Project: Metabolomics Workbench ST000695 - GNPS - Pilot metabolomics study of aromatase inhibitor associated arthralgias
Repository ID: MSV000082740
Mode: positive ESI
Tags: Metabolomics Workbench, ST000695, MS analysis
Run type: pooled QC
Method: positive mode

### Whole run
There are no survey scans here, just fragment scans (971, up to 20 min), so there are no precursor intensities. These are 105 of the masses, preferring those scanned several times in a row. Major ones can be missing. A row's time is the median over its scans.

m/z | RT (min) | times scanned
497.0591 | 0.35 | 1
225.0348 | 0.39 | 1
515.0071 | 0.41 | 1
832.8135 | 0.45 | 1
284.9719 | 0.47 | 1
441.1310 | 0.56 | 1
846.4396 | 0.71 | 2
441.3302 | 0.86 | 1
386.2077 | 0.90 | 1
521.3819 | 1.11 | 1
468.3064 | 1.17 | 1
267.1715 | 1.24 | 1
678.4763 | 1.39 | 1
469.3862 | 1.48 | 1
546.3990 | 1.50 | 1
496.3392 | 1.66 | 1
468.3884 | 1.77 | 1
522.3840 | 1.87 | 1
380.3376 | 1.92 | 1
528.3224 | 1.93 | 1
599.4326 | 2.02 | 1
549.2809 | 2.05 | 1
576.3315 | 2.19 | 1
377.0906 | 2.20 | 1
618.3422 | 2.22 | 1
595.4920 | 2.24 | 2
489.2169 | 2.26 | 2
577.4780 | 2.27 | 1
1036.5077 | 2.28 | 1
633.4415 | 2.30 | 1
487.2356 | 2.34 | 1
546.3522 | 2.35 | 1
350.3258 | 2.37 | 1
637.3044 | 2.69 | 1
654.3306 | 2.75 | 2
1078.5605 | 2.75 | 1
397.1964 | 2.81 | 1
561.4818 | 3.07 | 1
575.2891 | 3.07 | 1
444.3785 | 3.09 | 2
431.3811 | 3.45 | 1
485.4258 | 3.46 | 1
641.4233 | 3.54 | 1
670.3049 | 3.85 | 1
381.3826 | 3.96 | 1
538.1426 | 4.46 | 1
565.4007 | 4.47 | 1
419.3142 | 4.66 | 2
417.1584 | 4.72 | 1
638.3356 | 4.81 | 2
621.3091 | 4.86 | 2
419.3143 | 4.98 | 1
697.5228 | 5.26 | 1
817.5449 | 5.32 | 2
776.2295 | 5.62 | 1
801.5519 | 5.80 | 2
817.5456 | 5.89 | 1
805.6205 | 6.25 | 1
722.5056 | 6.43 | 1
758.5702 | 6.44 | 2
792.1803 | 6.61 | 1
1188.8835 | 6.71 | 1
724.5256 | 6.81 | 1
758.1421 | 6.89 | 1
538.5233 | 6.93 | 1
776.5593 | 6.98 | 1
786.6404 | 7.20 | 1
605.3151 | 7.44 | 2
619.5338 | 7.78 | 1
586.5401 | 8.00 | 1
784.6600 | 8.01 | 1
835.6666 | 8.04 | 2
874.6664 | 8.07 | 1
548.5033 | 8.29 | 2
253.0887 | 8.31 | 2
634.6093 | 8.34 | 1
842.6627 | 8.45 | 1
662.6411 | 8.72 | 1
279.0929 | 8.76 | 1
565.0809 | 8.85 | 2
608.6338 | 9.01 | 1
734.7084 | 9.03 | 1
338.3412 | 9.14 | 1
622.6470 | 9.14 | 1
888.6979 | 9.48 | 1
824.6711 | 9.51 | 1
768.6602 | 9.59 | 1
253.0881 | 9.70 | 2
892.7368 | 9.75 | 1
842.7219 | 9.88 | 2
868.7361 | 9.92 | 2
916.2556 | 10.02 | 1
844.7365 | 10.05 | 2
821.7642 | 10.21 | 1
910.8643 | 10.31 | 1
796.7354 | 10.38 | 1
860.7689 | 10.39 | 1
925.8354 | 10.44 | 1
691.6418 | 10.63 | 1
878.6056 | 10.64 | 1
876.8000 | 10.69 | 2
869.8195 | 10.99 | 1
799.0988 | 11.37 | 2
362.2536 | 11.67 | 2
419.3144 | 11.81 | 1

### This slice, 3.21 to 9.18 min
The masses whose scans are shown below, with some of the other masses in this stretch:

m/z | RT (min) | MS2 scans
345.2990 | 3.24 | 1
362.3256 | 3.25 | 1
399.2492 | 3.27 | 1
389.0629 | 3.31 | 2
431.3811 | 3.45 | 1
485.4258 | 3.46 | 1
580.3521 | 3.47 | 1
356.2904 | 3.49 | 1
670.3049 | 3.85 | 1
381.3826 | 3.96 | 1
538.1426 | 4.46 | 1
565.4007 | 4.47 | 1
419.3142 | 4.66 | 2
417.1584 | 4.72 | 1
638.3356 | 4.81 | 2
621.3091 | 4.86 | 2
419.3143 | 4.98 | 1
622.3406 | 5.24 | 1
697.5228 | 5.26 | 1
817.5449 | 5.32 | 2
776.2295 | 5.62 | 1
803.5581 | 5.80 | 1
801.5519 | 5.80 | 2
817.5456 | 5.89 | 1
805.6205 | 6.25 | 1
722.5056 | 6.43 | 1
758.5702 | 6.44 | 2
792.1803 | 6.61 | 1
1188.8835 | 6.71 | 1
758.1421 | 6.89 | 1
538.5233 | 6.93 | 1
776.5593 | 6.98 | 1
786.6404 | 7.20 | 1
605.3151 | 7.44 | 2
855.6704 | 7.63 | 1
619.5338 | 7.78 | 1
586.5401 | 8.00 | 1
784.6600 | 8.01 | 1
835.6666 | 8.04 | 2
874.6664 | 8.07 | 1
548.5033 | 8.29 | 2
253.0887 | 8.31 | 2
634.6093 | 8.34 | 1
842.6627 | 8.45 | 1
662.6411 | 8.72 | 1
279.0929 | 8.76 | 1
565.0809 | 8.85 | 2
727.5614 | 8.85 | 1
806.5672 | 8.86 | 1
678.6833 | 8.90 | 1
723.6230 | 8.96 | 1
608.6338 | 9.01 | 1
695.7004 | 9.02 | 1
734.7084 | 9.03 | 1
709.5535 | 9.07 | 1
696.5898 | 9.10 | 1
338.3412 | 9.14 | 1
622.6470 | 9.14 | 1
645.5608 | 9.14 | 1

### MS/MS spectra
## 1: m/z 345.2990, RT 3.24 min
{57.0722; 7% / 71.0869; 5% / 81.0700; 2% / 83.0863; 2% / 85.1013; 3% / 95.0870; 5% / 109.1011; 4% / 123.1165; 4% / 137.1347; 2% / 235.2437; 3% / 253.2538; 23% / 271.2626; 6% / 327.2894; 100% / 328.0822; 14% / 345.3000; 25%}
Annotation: A weak lead: MG 17:0, C20H40O4, [M+H]+.
Peaks: 109.1011: C8H13+; 253.2538: C17H33O+ loss of C3H8O3; 271.2626: C17H35O2+ loss of C3H6O2; 327.2894: C20H39O3+ loss of H2O; 345.3000: C20H41O4+ precursor

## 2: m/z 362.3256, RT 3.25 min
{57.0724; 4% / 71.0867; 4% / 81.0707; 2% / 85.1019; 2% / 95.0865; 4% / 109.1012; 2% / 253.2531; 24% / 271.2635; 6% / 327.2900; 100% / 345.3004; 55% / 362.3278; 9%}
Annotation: Comes out with scan 1, and the two masses fit one molecule, C20H40O4, as [M+H]+ there and [M+NH4]+ here. Probably MG 17:0, C20H40O4, as [M+NH4]+.
Peaks: 253.2531: C17H33O+; 271.2635: C17H35O2+ loss of C3H9NO2; 327.2900: C20H39O3+ loss of H2O + NH3; 345.3004: C20H41O4+ loss of NH3; 362.3278: C20H44NO4+ precursor

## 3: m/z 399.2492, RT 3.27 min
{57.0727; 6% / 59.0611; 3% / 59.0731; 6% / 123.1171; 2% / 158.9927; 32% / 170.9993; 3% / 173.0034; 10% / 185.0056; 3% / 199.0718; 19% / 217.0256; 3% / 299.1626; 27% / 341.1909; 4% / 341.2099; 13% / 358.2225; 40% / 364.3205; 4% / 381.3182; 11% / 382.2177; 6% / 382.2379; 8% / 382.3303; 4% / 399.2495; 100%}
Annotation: Ion formula probably C18H40O7P+.

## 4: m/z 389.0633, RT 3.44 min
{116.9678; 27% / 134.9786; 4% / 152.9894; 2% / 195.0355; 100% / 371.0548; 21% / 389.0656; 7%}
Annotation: The ion at 195.0355 would be the monomer if this is a proton-bound dimer. Precursor loses H2O to 371.0548. Formula: undetermined. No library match.

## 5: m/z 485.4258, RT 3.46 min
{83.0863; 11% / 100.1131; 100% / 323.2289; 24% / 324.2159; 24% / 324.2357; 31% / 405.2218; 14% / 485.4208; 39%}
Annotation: Small ions: 100.1131 C6H14N+, 83.0863 C6H11+. Formula: undetermined. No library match.

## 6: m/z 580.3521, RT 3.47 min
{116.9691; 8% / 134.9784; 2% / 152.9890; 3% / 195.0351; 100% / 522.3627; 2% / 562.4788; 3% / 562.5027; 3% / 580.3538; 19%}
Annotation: Candidate ion formulas, none certain: C28H56NO7P2+, score 0.34. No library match.

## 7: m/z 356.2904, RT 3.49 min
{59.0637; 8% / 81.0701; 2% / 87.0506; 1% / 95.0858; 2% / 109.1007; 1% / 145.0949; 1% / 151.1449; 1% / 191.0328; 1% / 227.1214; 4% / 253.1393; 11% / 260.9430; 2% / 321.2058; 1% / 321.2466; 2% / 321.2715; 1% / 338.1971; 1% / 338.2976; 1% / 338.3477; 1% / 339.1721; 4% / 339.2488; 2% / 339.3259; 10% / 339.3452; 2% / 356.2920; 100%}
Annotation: Ion formula probably C22H39NNaO+. Another ion of the same compound would help confirm this.

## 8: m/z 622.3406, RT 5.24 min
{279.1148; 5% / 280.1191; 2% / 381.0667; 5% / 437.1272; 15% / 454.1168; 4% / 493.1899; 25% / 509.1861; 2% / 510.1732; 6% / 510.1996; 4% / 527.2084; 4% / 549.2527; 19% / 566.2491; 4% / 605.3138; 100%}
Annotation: [M+NH4]+ of C33H50O6P2; best candidate, uncertain: Bis (2,4-di-tert-butylphenyl) pentaerythritol diphosphite, CC(C)(C)c1ccc(OP2OCC3(CO2)COP(Oc2ccc(C(C)(C)C)cc2C(C)(C)C)OC3)c(C(C)(C)C)c1.
Peaks: 279.1148: C15H20O3P+; 381.0667: C17H19O6P2+; 437.1272: C21H27O6P2+; 493.1899: C25H35O6P2+; 549.2527: C29H43O6P2+ loss of C4H11N; 605.3138: C33H51O6P2+ loss of NH3
Candidates for C33H50O6P2 [M+NH4]+, with the chance of each: 69% Bis (2,4-di-tert-butylphenyl) pentaerythritol diphosphite, CC(C)(C)c1ccc(OP2OCC3(CO2)COP(Oc2ccc(C(C)(C)C)cc2C(C)(C)C)OC3)c(C(C)(C)C)c1; 31% not listed

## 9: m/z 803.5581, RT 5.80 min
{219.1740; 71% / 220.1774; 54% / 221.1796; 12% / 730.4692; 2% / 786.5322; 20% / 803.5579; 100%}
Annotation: [M+NH4]+ of C48H69N3O6; best candidate, uncertain: Irganox 3114, CC(C)(C)c1cc(Cn2c(=O)n(Cc3cc(C(C)(C)C)c(O)c(C(C)(C)C)c3)c(=O)n(Cc3cc(C(C)(C)C)c(O)c(C(C)(C)C)c3)c2=O)cc(C(C)(C)C)c1O. The selected precursor is its M+2 isotope peak.

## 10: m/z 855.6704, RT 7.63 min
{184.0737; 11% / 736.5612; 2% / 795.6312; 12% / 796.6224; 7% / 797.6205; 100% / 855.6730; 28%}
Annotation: Ion formula probably C49H93NO8P+. The selected precursor is its M+1 isotope peak.

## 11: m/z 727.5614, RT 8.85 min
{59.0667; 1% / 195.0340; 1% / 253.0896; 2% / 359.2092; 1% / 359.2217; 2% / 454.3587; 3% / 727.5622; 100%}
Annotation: Ion formula probably C47H76NaO4+. Another ion of the same compound would help confirm this.

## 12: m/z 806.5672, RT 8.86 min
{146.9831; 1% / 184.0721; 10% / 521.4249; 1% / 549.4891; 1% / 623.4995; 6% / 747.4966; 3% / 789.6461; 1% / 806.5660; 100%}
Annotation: Ion formula probably C46H81NO8P+. This scan alone may not settle the call.

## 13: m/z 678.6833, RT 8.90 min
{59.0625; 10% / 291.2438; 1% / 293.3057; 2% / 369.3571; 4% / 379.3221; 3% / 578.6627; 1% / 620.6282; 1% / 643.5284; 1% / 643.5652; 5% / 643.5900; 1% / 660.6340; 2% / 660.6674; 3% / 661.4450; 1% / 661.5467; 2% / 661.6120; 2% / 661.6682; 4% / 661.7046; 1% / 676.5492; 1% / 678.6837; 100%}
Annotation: Reads as inorganic or metal-containing ion.

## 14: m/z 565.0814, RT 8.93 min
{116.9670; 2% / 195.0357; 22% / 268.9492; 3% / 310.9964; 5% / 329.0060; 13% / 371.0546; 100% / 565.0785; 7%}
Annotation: Candidate ion formulas, none certain: C27H22N2O8PS+, score 0.10. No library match.

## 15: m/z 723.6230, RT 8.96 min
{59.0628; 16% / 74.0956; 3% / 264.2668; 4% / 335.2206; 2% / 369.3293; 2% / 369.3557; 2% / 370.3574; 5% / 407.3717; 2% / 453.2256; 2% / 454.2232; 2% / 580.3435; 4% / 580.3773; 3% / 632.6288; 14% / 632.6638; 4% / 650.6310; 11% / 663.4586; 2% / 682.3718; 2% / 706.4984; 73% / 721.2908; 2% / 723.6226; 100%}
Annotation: Ion formula probably C43H83N2O6+. Another ion of the same compound would help confirm this.

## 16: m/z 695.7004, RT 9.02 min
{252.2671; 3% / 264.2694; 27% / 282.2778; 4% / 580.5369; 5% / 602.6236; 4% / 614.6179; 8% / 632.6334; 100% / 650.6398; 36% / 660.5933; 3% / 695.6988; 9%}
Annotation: Ion formula probably C44H91N2O3+.
Peaks: 264.2694: C18H34N+; 602.6236: C41H80NO+; 632.6334: C42H82NO2+; 695.6988: C44H91N2O3+ precursor

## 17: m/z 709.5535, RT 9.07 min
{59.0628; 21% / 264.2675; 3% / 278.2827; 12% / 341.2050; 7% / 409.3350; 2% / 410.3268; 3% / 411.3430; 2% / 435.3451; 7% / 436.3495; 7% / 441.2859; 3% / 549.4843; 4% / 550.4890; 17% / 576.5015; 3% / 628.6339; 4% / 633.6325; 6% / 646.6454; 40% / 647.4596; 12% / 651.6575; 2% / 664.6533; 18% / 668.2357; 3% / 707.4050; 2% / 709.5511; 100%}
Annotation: Ion formula probably C47H74NaO3+. Another ion of the same compound would help confirm this.

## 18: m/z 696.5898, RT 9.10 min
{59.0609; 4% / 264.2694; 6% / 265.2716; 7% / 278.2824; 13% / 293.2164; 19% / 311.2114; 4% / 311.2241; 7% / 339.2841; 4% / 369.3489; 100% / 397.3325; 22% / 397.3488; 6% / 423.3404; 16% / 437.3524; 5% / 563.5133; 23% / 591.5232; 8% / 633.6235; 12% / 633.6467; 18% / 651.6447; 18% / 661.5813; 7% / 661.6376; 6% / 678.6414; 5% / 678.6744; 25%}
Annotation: Ion formula C45H78NO4+; adduct and structure open. This scan alone may not settle the call.

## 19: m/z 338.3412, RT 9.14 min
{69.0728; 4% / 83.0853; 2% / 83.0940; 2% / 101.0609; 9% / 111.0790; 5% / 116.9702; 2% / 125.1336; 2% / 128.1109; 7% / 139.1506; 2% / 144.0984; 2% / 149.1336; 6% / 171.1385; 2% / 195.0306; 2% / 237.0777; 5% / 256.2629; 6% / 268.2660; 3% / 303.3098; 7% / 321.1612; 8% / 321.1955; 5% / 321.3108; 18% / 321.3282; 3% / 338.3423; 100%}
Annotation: Likely formula C22H43NO ([M+H]+, ion C22H44NO+).

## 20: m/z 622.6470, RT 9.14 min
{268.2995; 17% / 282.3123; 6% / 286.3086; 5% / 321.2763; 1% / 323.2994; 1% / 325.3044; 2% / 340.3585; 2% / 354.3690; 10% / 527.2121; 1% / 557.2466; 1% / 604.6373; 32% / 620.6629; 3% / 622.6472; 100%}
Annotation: Likely formula C41H83NO2 ([M+H]+, ion C41H84NO2+). This scan alone may not settle the call.
Peaks: 268.2995: C18H38N+; 340.3585: C22H46NO+; 604.6373: C41H82NO+ loss of H2O; 622.6472: C41H84NO2+ precursor
Candidates for C41H83NO2 [M+H]+, with the chance of each: 15% CCCCCCCCCCCCCCCCCCCCCCC(=O)NC(C)C(O)CCCCCCCCCCCCCCC (in silico); 85% not listed

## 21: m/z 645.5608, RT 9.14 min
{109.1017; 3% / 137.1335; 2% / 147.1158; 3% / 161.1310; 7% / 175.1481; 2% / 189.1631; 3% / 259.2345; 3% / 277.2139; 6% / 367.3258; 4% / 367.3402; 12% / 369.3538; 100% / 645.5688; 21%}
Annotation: A weak lead: CE 18:4, C45H72O2, [M+H]+. This scan alone may not settle the call.
Peaks: 369.3538: C27H45+; 645.5688: C45H73O2+ precursor

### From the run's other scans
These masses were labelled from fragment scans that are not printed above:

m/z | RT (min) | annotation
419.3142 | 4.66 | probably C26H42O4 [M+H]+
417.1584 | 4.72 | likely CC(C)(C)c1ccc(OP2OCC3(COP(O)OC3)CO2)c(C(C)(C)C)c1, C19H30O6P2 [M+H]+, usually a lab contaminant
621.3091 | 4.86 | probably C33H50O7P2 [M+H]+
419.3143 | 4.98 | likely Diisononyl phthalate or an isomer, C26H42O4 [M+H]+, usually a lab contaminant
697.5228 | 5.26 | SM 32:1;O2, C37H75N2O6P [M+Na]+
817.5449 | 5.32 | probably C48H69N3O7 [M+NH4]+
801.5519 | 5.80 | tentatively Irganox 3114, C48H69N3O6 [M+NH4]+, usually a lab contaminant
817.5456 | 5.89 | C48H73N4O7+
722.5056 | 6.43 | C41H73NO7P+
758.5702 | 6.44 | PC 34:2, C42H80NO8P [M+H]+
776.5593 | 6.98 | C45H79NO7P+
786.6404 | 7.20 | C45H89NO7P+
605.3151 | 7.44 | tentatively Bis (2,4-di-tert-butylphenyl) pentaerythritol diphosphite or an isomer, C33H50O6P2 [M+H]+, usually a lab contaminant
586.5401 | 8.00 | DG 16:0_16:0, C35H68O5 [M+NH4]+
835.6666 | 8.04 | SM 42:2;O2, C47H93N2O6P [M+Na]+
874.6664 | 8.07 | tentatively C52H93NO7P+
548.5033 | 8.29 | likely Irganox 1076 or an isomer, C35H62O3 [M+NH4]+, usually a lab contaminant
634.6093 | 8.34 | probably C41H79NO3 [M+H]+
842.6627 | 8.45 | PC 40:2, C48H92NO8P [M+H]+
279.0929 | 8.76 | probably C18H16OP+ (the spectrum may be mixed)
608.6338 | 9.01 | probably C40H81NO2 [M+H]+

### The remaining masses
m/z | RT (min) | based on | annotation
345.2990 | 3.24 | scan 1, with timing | probably [M+H]+ of the molecule that gives 362.3256 (likely MG 17:0)
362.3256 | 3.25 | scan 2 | likely MG 17:0, C20H40O4 [M+NH4]+
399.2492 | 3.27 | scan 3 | tentatively C18H40O7P+
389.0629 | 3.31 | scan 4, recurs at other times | unassigned (perhaps background, or a peak's tail)
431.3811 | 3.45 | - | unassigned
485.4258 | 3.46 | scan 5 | unassigned
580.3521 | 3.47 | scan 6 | unassigned
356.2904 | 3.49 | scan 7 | tentatively C22H39NNaO+
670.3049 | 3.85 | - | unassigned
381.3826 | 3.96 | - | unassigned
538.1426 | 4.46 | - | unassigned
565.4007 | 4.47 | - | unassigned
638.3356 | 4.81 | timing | probably [M+NH4]+ of the molecule that gives 621.3091 (C33H50O7P2)
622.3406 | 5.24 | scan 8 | tentatively Bis (2,4-di-tert-butylphenyl) pentaerythritol diphosphite, C33H50O6P2 [M+NH4]+, usually a lab contaminant
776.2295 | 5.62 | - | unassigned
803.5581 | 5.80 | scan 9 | perhaps an isotope peak of C48H73N4O6+
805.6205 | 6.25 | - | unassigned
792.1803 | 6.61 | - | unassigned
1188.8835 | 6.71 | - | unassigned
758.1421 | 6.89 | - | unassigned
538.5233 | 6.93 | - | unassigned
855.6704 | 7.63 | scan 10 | perhaps an isotope peak of C49H93NO8P+
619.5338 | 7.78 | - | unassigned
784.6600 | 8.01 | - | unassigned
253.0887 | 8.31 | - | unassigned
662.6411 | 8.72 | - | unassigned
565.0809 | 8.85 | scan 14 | unassigned
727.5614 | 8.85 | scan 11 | tentatively C47H76NaO4+
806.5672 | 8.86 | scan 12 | tentatively C46H81NO8P+
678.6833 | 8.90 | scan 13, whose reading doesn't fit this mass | unassigned
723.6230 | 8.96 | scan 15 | tentatively C43H83N2O6+
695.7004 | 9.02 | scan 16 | tentatively C44H91N2O3+
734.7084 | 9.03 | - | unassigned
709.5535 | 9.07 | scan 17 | tentatively C47H74NaO3+
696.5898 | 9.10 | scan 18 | probably C45H78NO4+
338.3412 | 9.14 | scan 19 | probably C22H43NO [M+H]+
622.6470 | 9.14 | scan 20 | probably C41H83NO2 [M+H]+
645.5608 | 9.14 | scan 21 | tentatively CE 18:4, C45H72O2 [M+H]+

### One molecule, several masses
- At 3.25 min, 2 masses probably come from one molecule, likely MG 17:0 (C20H40O4): 362.3256 [M+NH4]+ and 345.2990 [M+H]+.
- At 4.86 min, 2 masses probably come from one molecule, C33H50O7P2: 621.3091 [M+H]+ and 638.3356 [M+NH4]+.